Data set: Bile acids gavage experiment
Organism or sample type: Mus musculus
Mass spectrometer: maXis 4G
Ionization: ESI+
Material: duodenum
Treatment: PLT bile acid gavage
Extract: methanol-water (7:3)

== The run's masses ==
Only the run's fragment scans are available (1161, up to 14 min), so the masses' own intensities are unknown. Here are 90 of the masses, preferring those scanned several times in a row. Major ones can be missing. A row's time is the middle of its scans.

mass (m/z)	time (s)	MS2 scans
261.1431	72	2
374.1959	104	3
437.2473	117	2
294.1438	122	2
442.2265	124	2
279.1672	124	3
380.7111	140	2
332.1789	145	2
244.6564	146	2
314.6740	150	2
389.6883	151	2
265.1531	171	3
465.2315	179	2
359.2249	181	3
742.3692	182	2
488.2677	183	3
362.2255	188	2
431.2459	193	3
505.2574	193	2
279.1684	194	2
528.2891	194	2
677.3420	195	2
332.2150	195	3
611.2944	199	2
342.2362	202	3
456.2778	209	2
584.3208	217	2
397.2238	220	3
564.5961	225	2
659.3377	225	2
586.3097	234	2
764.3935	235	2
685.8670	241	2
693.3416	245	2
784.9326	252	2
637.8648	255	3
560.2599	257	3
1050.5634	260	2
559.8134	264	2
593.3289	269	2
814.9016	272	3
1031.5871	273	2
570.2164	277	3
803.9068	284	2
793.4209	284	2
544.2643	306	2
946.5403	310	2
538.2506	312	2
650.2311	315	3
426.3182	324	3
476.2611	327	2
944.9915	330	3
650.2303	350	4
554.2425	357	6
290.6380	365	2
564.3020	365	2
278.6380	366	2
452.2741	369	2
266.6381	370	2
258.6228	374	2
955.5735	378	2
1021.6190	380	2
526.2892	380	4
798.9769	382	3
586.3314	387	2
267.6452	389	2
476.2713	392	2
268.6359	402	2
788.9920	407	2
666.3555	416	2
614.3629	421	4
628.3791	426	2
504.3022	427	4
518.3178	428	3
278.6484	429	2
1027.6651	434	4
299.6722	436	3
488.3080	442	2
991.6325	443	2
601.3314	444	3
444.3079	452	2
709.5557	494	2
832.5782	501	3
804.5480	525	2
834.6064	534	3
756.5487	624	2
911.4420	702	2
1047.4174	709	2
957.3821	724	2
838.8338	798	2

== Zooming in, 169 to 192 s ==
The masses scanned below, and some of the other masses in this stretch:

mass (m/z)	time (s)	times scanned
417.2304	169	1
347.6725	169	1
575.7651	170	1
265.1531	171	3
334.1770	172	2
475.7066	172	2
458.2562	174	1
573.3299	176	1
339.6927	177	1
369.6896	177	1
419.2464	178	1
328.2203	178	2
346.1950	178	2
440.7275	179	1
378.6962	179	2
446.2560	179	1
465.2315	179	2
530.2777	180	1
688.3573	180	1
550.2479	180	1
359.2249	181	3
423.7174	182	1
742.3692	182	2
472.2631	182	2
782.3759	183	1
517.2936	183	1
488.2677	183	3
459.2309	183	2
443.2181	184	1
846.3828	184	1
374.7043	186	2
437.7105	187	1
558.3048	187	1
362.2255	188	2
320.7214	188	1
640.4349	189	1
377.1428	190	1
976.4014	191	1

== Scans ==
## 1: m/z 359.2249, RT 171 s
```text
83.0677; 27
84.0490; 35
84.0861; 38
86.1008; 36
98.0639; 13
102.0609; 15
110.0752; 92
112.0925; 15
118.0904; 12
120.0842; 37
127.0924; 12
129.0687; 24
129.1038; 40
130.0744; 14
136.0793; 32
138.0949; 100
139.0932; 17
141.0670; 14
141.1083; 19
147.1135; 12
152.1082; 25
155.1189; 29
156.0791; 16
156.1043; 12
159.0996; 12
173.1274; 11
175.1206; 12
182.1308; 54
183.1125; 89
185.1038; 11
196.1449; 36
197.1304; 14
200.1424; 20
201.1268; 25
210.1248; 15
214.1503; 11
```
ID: Fragments with one fitting formula: 147.1135 C6H15N2O2+.

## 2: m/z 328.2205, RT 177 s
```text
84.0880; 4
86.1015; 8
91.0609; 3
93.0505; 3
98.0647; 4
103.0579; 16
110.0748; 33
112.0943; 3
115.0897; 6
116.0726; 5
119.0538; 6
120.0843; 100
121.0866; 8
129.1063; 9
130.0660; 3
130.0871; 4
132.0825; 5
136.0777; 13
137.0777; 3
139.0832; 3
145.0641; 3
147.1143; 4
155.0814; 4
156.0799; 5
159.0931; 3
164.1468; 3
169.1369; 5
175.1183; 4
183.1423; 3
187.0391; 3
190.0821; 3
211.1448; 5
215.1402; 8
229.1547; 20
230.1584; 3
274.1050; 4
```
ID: Tentative composition C16H30N3O4+. This scan alone may not settle the call. Much of the strong signal is not assigned to this ion.

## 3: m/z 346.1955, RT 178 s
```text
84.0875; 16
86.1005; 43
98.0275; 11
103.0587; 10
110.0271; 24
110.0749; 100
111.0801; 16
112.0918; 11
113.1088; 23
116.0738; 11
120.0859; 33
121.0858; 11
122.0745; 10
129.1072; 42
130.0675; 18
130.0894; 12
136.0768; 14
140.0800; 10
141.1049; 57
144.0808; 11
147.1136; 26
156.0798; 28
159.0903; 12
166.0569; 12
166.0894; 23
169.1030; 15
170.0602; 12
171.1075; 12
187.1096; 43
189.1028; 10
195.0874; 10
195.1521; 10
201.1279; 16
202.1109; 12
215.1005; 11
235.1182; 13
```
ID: Tentative composition C15H28N3O6+. This scan alone may not settle the call. Much of the strong signal is not assigned to this ion.

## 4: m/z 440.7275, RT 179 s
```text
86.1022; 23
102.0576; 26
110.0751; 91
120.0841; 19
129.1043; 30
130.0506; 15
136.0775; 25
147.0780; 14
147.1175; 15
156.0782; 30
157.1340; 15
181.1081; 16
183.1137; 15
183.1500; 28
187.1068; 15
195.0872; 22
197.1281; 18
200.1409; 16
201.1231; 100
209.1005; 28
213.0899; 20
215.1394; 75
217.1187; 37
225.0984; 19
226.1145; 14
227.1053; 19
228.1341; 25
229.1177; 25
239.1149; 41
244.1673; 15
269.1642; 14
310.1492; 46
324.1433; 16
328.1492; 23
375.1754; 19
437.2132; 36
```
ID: Fragments with one fitting formula: 157.1340 C8H17N2O+, 147.1175 C11H15+, 130.0506 C5H8NO3+.

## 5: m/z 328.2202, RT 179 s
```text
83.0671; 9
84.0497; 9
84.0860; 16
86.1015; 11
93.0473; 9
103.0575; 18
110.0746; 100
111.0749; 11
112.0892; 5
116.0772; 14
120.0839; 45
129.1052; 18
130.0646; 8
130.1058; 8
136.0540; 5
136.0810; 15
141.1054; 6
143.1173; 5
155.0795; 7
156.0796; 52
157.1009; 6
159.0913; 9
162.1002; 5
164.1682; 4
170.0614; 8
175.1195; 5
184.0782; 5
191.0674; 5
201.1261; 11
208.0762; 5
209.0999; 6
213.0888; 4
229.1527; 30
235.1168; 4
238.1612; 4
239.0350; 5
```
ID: Tentative composition C16H30N3O4+. This scan alone may not settle the call. Much of the strong signal is not assigned to this ion.

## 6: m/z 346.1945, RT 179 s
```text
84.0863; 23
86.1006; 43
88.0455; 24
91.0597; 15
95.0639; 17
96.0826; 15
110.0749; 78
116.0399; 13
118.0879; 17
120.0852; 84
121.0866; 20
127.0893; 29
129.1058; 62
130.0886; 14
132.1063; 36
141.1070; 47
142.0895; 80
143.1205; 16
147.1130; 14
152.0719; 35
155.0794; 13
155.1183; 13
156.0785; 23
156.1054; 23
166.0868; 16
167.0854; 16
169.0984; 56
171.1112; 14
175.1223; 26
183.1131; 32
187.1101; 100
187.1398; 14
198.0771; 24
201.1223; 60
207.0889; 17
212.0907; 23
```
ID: Composition C15H28N3O6+; not identified further. Much of the strong signal is not assigned to this ion.

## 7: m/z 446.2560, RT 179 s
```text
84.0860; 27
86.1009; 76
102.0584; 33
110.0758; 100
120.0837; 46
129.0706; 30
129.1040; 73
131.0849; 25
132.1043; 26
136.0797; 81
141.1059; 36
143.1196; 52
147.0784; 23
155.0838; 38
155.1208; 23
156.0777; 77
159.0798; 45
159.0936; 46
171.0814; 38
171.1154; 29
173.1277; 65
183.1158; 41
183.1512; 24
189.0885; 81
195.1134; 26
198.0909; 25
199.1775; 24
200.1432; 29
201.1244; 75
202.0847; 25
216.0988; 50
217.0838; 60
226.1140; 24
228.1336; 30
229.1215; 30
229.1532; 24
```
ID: Fragments with one fitting formula: 129.0706 C10H9+.

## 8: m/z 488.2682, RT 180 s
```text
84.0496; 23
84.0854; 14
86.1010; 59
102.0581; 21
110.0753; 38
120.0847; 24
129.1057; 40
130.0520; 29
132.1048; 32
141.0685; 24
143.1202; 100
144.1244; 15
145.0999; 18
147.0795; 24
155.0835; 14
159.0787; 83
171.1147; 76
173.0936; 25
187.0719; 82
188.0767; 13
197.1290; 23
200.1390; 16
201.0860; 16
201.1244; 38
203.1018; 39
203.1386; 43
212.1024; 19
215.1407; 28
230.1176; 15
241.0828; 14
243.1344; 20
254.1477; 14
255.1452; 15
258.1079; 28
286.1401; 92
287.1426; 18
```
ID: Ion C21H38N5O8+, likely [M+H]+ of C21H37N5O8; structure open. This scan alone may not settle the call.
Assigned peaks:
m/z 130.0520 C8H6N2+•
m/z 147.0795 C8H9N3+•
m/z 159.0787 C9H9N3+•
m/z 187.0719 C7H11N2O4+
m/z 197.1290 C10H17N2O2+
m/z 200.1390 C9H18N3O2+
m/z 201.0860 C6H11N5O3+•
m/z 201.1244 C9H17N2O3+
m/z 203.1386 C9H19N2O3+
m/z 212.1024 C9H14N3O3+
m/z 230.1176 C14H16NO2+
m/z 241.0828 C10H13N2O5+
m/z 243.1344 C11H19N2O4+
m/z 255.1452 C11H19N4O3+
m/z 258.1079 C10H16N3O5+
m/z 286.1401 C12H20N3O5+

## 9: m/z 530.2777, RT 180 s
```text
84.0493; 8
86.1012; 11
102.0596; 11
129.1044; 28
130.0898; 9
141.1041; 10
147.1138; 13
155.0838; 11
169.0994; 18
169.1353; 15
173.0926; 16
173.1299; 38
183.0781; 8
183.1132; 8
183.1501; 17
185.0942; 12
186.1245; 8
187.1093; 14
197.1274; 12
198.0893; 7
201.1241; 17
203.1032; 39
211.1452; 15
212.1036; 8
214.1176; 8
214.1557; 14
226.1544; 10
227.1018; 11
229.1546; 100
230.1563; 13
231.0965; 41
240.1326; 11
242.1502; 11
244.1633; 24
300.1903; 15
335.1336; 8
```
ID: Ion C23H40N5O9+, likely [M+H]+ of C23H39N5O9; structure open. This scan alone may not settle the call.
Assigned peaks:
m/z 147.1138 C6H15N2O2+
m/z 173.0926 C7H13N2O3+
m/z 183.1132 C9H15N2O2+
m/z 183.1501 C10H19N2O+
m/z 185.0942 C11H11N3+•
m/z 186.1245 C8H16N3O2+
m/z 197.1274 C8H15N5O+•
m/z 201.1241 C9H17N2O3+
m/z 203.1032 C8H15N2O4+
m/z 211.1452 C11H19N2O2+
m/z 212.1036 C9H14N3O3+
m/z 214.1557 C10H20N3O2+
m/z 226.1544 C11H20N3O2+
m/z 227.1018 C8H13N5O3+•
m/z 229.1546 C11H21N2O3+
m/z 231.0965 C7H13N5O4+•
m/z 242.1502 C11H20N3O3+
m/z 335.1336 C14H23O9+

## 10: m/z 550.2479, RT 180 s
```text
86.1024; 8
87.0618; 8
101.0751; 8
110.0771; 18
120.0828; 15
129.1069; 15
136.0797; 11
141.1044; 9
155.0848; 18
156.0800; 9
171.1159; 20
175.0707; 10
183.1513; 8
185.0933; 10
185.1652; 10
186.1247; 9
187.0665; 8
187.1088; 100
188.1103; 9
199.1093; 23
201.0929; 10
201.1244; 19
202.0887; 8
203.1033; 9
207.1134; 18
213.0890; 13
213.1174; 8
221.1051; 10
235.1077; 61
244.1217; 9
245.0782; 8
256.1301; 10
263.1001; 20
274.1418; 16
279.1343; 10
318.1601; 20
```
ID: Ion C25H36N5O9+, likely [M+H]+ of C25H35N5O9; structure open. Likely class: Polypeptides. This scan alone may not settle the call.
Assigned peaks:
m/z 155.0848 C12H11+
m/z 156.0800 C11H10N+
m/z 175.0707 C6H11N2O4+
m/z 185.1652 C10H21N2O+
m/z 186.1247 C8H16N3O2+
m/z 187.1088 C8H15N2O3+
m/z 201.1244 C9H17N2O3+
m/z 203.1033 C8H15N2O4+
m/z 207.1134 C11H15N2O2+
m/z 213.0890 C12H11N3O+•
m/z 235.1077 C12H15N2O3+
m/z 256.1301 C11H18N3O4+
m/z 279.1343 C14H19N2O4+
Ranked candidates for C25H35N5O9 [M+H]+:
CC(NC(=O)C1CCCN1C(=O)C(NC(=O)C(Cc1ccccc1)NC(=O)C(N)CC(=O)O)C(C)O)C(=O)O (in silico): 0.19
not listed: 0.81

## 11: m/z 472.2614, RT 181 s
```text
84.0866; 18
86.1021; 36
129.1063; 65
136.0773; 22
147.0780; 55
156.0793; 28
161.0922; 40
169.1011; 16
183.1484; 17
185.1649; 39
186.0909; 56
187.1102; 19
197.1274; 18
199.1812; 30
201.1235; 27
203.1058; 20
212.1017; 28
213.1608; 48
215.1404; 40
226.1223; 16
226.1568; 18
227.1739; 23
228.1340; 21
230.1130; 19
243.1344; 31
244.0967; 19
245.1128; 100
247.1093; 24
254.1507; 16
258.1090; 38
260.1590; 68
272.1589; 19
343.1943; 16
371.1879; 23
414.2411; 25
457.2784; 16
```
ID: Fragments with one fitting formula: 169.1011 C13H13+, 161.0922 C6H13N2O3+.

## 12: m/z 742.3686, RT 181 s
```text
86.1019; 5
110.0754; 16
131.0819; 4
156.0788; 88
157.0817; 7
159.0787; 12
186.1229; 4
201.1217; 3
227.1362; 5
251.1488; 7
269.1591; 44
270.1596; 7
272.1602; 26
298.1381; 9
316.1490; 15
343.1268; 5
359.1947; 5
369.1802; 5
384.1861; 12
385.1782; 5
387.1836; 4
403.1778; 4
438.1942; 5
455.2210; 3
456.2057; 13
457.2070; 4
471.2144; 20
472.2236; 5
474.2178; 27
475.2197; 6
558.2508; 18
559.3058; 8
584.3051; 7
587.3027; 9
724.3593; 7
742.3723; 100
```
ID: Unknown.

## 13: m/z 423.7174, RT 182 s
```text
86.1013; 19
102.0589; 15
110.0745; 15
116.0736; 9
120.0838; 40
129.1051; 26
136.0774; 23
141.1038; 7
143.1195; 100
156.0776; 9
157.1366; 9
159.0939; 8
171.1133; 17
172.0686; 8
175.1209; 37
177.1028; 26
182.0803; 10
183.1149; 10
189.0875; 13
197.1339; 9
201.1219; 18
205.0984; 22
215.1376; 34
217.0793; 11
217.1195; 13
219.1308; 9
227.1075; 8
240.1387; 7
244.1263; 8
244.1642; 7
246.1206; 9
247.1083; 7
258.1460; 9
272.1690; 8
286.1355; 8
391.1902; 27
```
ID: Fragments with one fitting formula: 171.1133 C8H15N2O2+.

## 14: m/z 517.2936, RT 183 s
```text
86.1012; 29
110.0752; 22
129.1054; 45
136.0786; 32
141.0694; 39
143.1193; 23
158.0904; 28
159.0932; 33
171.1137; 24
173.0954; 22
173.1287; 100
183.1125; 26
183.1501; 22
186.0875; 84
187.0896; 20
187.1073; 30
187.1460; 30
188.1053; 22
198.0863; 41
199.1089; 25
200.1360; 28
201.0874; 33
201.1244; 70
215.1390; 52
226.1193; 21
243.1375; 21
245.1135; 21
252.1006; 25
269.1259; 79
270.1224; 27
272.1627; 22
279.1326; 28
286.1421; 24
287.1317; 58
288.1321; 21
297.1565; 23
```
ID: Fragments with one fitting formula: 173.1287 C8H17N2O2+, 141.0694 C11H9+.

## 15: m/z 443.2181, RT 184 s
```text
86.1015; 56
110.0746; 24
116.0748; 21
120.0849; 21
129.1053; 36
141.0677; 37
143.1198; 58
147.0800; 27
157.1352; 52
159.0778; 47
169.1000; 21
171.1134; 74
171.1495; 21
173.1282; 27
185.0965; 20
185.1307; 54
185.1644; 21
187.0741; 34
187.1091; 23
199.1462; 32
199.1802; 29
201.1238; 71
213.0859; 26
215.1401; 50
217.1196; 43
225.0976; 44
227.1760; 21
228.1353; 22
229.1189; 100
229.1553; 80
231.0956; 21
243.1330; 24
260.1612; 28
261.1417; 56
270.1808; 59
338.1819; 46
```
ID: Fragments with one fitting formula: 171.1495 C9H19N2O+, 171.1134 C8H15N2O2+.

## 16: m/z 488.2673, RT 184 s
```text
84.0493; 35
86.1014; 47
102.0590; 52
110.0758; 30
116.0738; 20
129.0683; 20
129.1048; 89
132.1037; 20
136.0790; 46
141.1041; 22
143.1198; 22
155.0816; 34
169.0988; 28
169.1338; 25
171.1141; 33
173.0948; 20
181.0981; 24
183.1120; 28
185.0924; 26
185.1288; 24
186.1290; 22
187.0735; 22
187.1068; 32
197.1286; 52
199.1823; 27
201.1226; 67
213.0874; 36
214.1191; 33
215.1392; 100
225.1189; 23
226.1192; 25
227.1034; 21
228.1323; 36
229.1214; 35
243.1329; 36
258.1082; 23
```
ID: Tentative composition C21H38N5O8+. This scan alone may not settle the call.
Assigned peaks:
m/z 155.0816 C7H11N2O2+
m/z 169.1338 C9H17N2O+
m/z 173.0948 C10H11N3+•
m/z 181.0981 C9H13N2O2+
m/z 183.1120 C7H13N5O+•
m/z 185.0924 C8H13N2O3+
m/z 185.1288 C9H17N2O2+
m/z 187.0735 C10H9N3O+•
m/z 197.1286 C10H17N2O2+
m/z 213.0874 C9H13N2O4+
m/z 214.1191 C9H16N3O3+
m/z 215.1392 C10H19N2O3+
m/z 225.1189 C6H17N4O5+
m/z 226.1192 C10H16N3O3+
m/z 227.1034 C10H15N2O4+
m/z 229.1214 C13H15N3O+•
m/z 243.1329 C9H17N5O3+•
m/z 258.1082 C10H16N3O5+

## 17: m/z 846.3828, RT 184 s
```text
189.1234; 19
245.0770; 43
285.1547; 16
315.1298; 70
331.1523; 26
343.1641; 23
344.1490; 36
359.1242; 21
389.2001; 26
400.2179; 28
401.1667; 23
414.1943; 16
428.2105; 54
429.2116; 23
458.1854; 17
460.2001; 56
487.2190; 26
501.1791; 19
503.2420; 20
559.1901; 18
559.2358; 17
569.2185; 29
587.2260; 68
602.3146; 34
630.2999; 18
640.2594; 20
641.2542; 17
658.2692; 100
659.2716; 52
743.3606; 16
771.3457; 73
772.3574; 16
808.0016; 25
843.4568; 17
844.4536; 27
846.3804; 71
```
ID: Tentative composition C34H56N9O16+.
Assigned peaks:
m/z 189.1234 C8H17N2O3+
m/z 245.0770 C9H13N2O6+
m/z 285.1547 C11H25O8+
m/z 331.1523 C15H19N6O3+
m/z 344.1490 C19H22NO5+
m/z 428.2105 C13H30N7O9+
m/z 501.1791 C15H29N6O13+
m/z 587.2260 C18H35N8O14+
m/z 659.2716 C23H43N6O16+
m/z 743.3606 C31H51N8O13+
m/z 772.3574 C32H52N8O14+•
m/z 846.3804 C34H56N9O16+ precursor

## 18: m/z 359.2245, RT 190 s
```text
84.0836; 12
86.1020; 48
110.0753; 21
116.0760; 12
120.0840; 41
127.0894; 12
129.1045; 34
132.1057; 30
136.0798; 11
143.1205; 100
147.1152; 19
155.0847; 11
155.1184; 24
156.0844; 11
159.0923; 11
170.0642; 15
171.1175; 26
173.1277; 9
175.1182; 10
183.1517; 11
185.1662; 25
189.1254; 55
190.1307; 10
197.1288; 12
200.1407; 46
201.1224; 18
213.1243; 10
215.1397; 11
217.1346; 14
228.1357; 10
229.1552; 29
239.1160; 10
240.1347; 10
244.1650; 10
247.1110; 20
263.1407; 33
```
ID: Fragments with one fitting formula: 171.1175 C13H15+, 159.0923 C10H11N2+, 155.1184 C8H15N2O+.

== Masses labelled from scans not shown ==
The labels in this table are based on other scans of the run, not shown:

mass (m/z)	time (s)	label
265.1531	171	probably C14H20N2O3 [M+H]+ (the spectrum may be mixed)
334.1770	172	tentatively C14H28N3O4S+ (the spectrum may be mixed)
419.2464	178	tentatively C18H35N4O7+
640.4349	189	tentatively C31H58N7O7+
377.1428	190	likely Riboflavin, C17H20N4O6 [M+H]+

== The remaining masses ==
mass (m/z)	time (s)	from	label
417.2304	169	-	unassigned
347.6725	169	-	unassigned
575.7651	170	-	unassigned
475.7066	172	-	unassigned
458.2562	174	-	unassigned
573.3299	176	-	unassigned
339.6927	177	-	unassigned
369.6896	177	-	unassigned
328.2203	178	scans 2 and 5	tentatively C16H30N3O4+ (the spectrum may be mixed)
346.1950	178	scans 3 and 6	tentatively C15H28N3O6+ (the spectrum may be mixed)
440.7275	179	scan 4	unassigned
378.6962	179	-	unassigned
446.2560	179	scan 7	unassigned
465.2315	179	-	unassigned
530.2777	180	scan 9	probably C23H39N5O9 [M+H]+
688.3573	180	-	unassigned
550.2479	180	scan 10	probably C25H35N5O9 [M+H]+
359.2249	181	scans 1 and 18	unassigned
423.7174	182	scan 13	unassigned
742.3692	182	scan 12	unassigned
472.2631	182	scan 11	unassigned
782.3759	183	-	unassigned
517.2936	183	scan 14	unassigned
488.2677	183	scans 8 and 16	probably C21H37N5O8 [M+H]+
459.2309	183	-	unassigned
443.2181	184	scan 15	unassigned
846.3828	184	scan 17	tentatively C34H56N9O16+
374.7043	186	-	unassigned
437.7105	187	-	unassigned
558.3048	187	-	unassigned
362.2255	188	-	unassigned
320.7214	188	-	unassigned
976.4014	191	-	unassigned